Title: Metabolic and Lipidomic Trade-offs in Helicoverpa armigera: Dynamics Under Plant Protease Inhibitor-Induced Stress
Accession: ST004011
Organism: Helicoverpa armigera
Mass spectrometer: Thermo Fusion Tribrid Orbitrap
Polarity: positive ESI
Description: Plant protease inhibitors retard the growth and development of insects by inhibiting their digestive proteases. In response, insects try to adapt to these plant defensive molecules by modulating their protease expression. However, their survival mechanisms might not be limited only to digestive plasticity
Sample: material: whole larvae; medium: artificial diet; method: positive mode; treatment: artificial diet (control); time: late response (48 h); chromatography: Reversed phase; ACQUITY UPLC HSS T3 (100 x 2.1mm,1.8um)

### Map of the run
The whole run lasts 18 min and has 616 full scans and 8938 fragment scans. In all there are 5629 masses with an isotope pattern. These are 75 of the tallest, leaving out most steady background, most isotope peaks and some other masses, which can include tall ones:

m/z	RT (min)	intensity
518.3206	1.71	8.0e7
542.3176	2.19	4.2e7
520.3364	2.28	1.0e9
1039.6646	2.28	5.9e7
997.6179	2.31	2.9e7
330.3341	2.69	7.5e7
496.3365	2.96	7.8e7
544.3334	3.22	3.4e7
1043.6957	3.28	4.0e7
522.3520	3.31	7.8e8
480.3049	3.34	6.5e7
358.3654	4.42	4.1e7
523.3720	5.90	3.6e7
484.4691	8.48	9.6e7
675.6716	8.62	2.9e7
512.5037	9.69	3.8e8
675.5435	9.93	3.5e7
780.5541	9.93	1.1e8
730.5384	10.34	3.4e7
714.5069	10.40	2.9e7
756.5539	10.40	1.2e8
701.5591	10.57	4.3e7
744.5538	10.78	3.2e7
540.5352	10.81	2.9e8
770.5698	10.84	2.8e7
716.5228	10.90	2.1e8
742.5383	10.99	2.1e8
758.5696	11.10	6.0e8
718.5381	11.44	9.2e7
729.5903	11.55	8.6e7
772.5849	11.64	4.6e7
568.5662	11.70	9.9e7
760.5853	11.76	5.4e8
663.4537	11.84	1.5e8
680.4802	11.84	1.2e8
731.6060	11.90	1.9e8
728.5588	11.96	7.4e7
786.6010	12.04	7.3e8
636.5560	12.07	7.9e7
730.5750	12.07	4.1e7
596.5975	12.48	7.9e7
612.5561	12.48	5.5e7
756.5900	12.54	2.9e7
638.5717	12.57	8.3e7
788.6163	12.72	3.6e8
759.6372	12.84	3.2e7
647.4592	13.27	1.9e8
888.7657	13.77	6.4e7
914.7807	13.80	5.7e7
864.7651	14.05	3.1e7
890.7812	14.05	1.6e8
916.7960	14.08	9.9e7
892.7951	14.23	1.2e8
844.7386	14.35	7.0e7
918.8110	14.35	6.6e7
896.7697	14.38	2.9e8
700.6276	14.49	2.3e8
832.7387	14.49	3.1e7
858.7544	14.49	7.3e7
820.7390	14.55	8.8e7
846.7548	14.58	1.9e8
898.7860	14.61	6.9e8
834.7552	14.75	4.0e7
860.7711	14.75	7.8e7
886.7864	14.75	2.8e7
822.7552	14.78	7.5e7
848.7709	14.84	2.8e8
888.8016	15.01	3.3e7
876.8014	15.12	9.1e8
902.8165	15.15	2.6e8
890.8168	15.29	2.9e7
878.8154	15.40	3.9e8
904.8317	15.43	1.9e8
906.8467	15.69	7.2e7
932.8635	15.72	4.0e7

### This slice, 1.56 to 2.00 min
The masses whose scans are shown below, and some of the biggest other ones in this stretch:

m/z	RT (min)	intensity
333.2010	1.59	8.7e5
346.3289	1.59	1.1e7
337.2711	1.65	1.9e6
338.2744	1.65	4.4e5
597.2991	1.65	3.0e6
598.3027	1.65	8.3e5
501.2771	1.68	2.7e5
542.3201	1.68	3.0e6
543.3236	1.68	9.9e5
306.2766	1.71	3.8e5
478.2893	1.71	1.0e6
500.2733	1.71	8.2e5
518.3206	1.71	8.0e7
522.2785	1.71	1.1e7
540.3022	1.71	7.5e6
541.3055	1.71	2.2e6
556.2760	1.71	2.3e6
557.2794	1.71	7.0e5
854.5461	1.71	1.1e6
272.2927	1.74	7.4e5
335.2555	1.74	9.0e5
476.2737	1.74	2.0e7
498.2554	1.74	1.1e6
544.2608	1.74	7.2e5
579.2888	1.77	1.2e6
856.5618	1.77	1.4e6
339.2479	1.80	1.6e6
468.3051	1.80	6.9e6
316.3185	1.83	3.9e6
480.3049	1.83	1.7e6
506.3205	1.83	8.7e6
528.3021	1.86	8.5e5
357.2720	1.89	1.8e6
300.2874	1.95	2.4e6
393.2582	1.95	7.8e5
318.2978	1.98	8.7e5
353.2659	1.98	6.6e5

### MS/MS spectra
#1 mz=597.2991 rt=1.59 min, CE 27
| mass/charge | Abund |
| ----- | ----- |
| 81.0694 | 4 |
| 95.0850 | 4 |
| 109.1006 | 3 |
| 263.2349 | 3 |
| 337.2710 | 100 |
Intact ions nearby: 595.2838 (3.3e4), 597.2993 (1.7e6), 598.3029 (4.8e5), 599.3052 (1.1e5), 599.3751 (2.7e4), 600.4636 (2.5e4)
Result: Likely the lipid LPI 18:2 (C27H49O12P, [M+H]+).
Annotated peaks:
337.2710 C21H37O3+

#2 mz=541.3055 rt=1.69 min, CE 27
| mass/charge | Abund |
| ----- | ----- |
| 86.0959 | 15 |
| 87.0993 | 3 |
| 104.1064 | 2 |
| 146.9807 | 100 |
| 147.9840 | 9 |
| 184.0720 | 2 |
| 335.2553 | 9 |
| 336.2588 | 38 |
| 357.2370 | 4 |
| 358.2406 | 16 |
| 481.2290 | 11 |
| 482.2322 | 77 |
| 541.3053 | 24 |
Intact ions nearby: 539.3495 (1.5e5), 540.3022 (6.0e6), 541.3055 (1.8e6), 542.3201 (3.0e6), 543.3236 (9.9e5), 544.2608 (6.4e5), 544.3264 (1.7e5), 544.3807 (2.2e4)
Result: A weak lead: LPC 18:3, C26H48NO7P, [M+Na]+. The selected precursor is its M+1 isotope peak.

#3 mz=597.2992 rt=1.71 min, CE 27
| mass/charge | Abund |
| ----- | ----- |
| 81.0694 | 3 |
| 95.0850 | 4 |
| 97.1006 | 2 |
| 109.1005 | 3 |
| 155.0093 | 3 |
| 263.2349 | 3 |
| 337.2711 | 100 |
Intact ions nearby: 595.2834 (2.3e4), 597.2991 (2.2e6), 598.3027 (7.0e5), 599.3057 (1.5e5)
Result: Likely the lipid LPI 18:2 (C27H49O12P, [M+H]+).
Annotated peaks:
95.0850 C7H11+
337.2711 C21H37O3+

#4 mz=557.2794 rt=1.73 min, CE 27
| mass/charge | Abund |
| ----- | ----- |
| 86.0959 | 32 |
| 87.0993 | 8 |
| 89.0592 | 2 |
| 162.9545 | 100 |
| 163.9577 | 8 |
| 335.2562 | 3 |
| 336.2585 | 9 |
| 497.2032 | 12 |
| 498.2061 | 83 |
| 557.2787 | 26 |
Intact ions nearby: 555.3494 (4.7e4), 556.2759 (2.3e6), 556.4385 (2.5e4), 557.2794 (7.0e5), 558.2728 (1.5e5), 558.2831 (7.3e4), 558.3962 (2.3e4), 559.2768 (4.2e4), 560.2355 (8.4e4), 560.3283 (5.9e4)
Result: Mass differences fit C3H9N to 498.2061. Low-mass fragments fit 86.0959 C5H12N+.

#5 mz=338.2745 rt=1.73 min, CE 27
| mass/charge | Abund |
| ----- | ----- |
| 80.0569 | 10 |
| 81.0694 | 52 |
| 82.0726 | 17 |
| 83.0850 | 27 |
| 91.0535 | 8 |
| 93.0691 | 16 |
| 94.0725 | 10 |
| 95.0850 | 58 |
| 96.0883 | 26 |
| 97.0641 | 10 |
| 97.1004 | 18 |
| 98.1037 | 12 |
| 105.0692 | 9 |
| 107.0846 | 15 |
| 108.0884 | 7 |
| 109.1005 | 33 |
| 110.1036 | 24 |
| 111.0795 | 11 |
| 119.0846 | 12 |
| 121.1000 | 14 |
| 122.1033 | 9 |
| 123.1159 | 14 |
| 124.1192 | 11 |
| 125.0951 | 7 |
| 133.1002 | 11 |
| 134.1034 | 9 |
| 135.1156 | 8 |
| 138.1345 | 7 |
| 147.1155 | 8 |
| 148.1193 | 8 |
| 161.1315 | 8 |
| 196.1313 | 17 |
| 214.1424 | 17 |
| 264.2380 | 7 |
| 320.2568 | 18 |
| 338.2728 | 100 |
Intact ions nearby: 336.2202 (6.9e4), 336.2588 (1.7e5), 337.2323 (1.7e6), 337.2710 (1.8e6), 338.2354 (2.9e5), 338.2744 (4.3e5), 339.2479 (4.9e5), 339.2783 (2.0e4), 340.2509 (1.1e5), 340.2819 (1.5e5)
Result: Likely the lipid MG 18:2 (C21H38O4, [M+H-H2O]+). The selected precursor is its M+1 isotope peak.

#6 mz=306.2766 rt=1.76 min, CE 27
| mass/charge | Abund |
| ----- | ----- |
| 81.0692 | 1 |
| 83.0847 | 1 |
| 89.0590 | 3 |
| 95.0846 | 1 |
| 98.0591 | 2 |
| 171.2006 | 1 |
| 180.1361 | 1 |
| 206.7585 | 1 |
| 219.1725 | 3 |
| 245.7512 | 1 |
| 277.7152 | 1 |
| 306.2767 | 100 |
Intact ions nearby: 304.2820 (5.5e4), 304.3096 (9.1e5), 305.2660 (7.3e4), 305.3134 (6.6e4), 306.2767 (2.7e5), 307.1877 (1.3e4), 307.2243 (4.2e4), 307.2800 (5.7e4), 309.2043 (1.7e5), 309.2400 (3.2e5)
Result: Tentative composition C20H36NO+.
Annotated peaks:
81.0692 C6H9+
83.0847 C6H11+
95.0846 C7H11+
98.0591 C5H8NO+
180.1361 C11H18NO+
219.1725 C15H23O+ (C5H13N lost)
306.2767 precursor

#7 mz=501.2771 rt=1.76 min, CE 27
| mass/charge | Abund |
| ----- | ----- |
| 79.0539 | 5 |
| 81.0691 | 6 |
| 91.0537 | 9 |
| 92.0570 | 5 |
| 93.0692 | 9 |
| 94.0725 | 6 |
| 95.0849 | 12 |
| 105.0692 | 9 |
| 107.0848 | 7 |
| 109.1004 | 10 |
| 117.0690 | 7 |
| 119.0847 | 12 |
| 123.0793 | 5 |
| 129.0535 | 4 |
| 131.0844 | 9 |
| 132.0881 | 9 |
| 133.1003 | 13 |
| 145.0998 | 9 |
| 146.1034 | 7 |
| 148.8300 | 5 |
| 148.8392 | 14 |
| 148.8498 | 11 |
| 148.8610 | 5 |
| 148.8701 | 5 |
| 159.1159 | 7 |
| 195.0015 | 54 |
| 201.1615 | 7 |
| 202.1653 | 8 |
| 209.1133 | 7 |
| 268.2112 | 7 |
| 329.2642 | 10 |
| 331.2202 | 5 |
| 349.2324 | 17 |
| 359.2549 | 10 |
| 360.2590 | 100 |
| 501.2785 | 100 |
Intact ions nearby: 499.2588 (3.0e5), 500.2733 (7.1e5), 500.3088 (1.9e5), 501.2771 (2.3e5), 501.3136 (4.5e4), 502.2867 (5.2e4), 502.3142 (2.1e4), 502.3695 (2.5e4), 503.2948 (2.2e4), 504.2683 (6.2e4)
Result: Tentative composition C25H43NO7P+. The selected precursor is its M+1 isotope peak.

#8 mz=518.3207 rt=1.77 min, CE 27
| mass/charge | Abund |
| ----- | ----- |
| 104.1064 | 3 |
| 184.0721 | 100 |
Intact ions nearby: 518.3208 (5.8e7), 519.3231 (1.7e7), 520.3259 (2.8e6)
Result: Likely the lipid LPC 18:3 (C26H48NO7P, [M+H]+). This ion alone may not settle the call.
Annotated peaks:
184.0721 C5H15NO4P+

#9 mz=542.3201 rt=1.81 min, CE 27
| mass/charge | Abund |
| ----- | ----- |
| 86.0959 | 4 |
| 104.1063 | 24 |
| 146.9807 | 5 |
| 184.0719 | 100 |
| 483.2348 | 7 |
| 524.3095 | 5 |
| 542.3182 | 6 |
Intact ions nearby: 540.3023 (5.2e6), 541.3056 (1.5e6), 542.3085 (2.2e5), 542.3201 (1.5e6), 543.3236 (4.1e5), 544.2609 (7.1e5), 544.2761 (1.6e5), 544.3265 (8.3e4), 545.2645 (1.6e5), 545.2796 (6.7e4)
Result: Likely the lipid LPC 20:5 (C28H48NO7P, [M+H]+).
Annotated peaks:
86.0959 C5H12N+
104.1063 C5H14NO+
184.0719 C5H15NO4P+
524.3095 C28H47NO6P+ (H2O lost)
542.3182 precursor

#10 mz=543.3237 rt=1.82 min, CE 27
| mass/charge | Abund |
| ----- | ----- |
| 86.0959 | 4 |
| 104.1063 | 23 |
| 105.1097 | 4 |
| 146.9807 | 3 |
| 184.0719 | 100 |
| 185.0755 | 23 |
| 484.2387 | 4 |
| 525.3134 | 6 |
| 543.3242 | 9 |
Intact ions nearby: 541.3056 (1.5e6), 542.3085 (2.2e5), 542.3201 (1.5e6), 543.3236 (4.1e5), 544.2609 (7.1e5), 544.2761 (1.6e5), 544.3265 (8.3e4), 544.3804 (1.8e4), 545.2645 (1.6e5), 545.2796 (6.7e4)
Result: Likely the lipid LPC 20:5 (C28H48NO7P, [M+H]+). The selected precursor is its M+1 isotope peak.

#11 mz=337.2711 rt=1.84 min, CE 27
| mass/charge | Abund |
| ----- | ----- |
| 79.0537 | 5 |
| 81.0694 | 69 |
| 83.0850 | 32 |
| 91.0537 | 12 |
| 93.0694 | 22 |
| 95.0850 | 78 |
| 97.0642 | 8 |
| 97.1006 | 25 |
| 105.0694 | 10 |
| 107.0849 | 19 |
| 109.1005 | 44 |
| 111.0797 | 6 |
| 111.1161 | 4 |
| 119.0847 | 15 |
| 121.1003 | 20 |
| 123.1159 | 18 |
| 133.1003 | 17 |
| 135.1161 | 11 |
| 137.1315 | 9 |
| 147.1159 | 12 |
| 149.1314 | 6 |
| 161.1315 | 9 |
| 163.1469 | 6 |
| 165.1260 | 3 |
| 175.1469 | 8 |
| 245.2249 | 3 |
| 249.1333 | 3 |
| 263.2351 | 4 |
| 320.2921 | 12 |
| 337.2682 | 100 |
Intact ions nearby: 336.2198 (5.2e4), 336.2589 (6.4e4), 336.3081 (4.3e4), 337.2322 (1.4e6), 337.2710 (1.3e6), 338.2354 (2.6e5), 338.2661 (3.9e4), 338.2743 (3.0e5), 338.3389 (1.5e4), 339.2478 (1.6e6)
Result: This mass peaks at the same time as that of scan 1, whose fragments include this mass, so it may be a piece broken off in the ion source. Without that clue: A weak lead: MG 18:2, C21H38O4, [M+H-H2O]+. The spectrum may be mixed.
Annotated peaks:
79.0537 C6H7+
81.0694 C6H9+
83.0850 C6H11+
91.0537 C7H7+
93.0694 C7H9+
95.0850 C7H11+
97.0642 C6H9O+
97.1006 C7H13+
105.0694 C8H9+
107.0849 C8H11+
109.1005 C8H13+
111.0797 C7H11O+
111.1161 C8H15+
119.0847 C9H11+
121.1003 C9H13+
123.1159 C9H15+
133.1003 C10H13+
135.1161 C10H15+
137.1315 C10H17+
147.1159 C11H15+
149.1314 C11H17+
161.1315 C12H17+
163.1469 C12H19+
165.1260 C11H17O+
175.1469 C13H19+
263.2351 C18H31O+ (C3H6O2 lost)
337.2682 precursor

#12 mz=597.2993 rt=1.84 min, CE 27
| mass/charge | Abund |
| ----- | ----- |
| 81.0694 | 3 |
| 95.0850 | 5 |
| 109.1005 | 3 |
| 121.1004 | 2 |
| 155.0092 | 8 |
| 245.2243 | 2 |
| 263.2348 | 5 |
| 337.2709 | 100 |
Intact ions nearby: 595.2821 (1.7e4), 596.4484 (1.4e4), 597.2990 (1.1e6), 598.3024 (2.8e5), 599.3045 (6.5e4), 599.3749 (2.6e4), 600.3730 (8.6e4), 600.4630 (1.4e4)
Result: Likely the lipid LPI 18:2 (C27H49O12P, [M+H]+).
Annotated peaks:
95.0850 C7H11+
155.0092 C3H8O5P+
263.2348 C18H31O+
337.2709 C21H37O3+

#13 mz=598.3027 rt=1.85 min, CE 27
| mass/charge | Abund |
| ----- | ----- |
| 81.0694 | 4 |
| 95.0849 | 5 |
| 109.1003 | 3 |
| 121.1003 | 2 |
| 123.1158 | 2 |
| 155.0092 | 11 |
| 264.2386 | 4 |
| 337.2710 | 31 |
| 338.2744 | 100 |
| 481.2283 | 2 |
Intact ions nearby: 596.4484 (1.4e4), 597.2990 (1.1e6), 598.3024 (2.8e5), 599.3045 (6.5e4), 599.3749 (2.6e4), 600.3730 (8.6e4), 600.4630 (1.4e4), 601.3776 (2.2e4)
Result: The ion is C27H50O12P+. The selected precursor is its M+1 isotope peak.

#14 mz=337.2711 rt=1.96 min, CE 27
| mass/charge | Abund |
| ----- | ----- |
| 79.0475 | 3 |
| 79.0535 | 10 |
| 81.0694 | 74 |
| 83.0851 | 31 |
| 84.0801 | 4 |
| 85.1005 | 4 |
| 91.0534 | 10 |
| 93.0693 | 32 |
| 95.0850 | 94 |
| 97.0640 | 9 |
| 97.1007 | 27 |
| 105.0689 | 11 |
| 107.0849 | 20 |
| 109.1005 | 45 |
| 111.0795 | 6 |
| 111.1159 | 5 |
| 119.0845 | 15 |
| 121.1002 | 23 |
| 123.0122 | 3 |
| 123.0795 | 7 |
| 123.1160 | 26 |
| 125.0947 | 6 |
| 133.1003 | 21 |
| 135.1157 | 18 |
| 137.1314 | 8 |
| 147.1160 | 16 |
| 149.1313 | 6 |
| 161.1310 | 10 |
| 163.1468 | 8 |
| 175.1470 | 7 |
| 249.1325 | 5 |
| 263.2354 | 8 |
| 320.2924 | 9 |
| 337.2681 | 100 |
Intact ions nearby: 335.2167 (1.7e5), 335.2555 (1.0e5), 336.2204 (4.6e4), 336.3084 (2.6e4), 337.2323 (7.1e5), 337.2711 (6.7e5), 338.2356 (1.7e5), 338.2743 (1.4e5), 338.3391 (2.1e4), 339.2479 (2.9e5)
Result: This mass peaks at the same time as that of scan 1, which has this ion among its fragments, so it may be a piece broken off in the ion source. From this scan alone: A weak lead: MG 18:2, C21H38O4, [M+H-H2O]+. The spectrum may be mixed.
Annotated peaks:
79.0535 C6H7+
81.0694 C6H9+
83.0851 C6H11+
85.1005 C6H13+
91.0534 C7H7+
93.0693 C7H9+
95.0850 C7H11+
97.0640 C6H9O+
97.1007 C7H13+
105.0689 C8H9+
107.0849 C8H11+
109.1005 C8H13+
111.0795 C7H11O+
111.1159 C8H15+
119.0845 C9H11+
121.1002 C9H13+
123.0795 C8H11O+
123.1160 C9H15+
125.0947 C8H13O+
133.1003 C10H13+
135.1157 C10H15+
137.1314 C10H17+
147.1160 C11H15+
149.1313 C11H17+
161.1310 C12H17+
163.1468 C12H19+
175.1470 C13H19+
263.2354 C18H31O+ (C3H6O2 lost)
337.2681 precursor

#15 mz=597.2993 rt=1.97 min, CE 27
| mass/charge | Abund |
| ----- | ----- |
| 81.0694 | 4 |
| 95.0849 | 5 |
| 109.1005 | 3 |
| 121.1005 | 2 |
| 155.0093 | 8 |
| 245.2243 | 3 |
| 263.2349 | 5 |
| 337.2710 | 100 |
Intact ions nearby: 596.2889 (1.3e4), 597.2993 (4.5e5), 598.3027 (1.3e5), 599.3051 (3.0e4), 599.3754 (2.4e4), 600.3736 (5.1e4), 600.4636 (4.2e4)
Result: Likely the lipid LPI 18:2 (C27H49O12P, [M+H]+).
Annotated peaks:
81.0694 C6H9+
95.0849 C7H11+
155.0093 C3H8O5P+
263.2349 C18H31O+
337.2710 C21H37O3+

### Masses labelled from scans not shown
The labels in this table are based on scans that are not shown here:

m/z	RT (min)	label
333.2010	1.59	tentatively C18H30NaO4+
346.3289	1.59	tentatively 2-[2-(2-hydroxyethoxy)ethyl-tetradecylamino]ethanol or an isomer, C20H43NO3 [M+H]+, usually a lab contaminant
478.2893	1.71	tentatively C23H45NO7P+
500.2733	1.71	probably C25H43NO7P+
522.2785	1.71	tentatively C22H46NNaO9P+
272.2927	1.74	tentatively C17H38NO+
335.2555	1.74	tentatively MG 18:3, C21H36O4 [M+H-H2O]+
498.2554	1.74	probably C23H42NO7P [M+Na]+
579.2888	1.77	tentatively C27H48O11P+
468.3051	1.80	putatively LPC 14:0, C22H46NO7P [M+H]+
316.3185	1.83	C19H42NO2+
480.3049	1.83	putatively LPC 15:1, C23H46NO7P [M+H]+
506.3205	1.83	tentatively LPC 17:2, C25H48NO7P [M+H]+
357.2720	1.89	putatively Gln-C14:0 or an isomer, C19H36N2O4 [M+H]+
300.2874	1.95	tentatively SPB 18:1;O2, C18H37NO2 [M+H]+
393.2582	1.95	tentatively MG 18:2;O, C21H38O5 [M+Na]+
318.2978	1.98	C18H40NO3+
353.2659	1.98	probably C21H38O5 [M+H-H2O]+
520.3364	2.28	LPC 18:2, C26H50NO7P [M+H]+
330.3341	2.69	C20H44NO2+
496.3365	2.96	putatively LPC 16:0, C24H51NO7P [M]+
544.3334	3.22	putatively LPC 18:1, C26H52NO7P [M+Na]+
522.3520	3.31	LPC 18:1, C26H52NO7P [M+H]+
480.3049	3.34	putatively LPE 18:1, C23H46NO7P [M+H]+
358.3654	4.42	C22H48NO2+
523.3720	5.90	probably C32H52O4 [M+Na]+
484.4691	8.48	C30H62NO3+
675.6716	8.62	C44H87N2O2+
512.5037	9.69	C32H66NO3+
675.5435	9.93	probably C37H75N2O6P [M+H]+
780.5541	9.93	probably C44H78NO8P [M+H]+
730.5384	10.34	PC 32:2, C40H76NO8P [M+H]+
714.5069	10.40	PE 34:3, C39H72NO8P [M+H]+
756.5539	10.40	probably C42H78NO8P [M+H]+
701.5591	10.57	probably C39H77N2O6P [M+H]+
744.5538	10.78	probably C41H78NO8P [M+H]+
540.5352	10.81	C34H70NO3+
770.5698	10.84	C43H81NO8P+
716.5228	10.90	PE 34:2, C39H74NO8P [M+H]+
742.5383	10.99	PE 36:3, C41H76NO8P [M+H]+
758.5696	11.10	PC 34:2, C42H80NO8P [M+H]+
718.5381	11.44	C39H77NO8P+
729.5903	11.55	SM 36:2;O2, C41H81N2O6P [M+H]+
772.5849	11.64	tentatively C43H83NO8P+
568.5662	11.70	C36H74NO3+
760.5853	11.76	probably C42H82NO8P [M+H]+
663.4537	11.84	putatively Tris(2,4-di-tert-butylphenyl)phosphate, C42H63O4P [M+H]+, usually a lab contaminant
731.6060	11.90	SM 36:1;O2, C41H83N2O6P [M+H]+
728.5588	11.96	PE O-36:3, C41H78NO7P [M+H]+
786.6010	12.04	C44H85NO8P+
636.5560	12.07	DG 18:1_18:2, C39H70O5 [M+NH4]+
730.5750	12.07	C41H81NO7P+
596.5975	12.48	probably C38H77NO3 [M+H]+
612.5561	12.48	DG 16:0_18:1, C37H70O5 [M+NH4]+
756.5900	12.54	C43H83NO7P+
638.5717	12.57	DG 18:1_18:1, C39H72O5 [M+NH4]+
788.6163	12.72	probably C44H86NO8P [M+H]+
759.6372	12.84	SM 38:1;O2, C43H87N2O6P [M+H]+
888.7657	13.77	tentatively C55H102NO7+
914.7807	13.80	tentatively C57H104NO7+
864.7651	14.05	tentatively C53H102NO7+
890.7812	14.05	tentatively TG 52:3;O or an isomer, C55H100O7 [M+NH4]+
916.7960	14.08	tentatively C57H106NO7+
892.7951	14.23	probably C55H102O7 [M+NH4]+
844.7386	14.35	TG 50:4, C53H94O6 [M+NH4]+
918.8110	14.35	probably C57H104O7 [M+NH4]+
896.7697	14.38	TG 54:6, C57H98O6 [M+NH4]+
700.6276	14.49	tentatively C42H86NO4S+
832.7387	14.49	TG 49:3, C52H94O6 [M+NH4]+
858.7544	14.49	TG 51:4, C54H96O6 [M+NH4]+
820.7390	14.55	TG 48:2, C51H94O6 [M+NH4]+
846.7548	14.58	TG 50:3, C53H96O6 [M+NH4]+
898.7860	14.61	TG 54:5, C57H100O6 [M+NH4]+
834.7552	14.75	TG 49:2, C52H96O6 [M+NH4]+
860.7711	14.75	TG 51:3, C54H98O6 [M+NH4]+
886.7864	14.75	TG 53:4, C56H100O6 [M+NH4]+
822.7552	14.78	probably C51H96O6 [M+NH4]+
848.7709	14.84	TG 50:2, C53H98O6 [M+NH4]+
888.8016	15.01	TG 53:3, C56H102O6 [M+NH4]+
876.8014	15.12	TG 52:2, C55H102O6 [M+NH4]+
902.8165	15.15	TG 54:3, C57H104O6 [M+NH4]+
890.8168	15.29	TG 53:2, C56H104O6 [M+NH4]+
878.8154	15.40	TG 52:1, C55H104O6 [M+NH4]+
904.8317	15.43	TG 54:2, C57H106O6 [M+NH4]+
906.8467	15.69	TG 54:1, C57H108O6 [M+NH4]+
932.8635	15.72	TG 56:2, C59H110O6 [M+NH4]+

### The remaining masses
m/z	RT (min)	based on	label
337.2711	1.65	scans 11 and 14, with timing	tentatively MG 18:2, C21H38O4 [M+H-H2O]+ (the spectrum may be mixed), though it may just be an in-source fragment of the molecule that gives 597.2991 (likely LPI 18:2)
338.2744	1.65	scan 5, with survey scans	probably an isotope peak of 337.2711
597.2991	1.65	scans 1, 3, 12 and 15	likely LPI 18:2, C27H49O12P [M+H]+
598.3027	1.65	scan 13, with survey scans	probably an isotope peak of 597.2991
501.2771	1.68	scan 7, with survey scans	probably an isotope peak of 500.2733
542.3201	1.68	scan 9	likely LPC 20:5, C28H48NO7P [M+H]+
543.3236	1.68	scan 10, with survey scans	probably an isotope peak of 542.3201
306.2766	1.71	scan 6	tentatively C20H36NO+
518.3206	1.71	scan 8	likely LPC 18:3, C26H48NO7P [M+H]+
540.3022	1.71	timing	probably [M+Na]+ of the molecule that gives 518.3206 (likely LPC 18:3)
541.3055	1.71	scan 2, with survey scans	probably an isotope peak of 540.3022
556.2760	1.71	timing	probably [M+K]+ of the molecule that gives 518.3206 (likely LPC 18:3)
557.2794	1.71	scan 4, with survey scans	probably an isotope peak of 556.2760
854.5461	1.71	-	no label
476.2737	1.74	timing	probably [M+H]+ of the molecule that gives 498.2554 (C23H42NO7P)
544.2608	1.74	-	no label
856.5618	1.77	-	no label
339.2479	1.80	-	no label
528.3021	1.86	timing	probably [M+Na]+ of the molecule that gives 506.3205 (tentatively LPC 17:2)
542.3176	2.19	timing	probably [M+Na]+ of the molecule that gives 520.3364 (LPC 18:2)
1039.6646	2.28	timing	probably [2M+H]+ of the molecule that gives 520.3364 (LPC 18:2)
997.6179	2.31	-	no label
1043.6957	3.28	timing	probably [2M+H]+ of the molecule that gives 522.3520 (LPC 18:1)
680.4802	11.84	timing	probably [M+NH4]+ of the molecule that gives 663.4537 (putatively Tris(2,4-di-tert-butylphenyl)phosphate), usually a lab contaminant
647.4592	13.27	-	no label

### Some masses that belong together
- At 1.71 min, 3 masses probably come from one molecule, likely LPC 18:3 (C26H48NO7P): 518.3206 [M+H]+, 540.3022 [M+Na]+ and 556.2760 [M+K]+.
- At 1.74 min, 2 masses probably come from one molecule, C23H42NO7P: 498.2554 [M+Na]+ and 476.2737 [M+H]+.
- At 1.83 min, 2 masses probably come from one molecule, tentatively LPC 17:2 (C25H48NO7P): 506.3205 [M+H]+ and 528.3021 [M+Na]+.
- At 2.28 min, 3 masses probably come from one molecule, LPC 18:2 (C26H50NO7P): 520.3364 [M+H]+, 542.3176 [M+Na]+ and 1039.6646 [2M+H]+.
- At 3.31 min, 2 masses probably come from one molecule, LPC 18:1 (C26H52NO7P): 522.3520 [M+H]+ and 1043.6957 [2M+H]+.
- At 11.84 min, 2 masses probably come from one molecule, putatively Tris(2,4-di-tert-butylphenyl)phosphate (C42H63O4P), usually a lab contaminant: 663.4537 [M+H]+ and 680.4802 [M+NH4]+.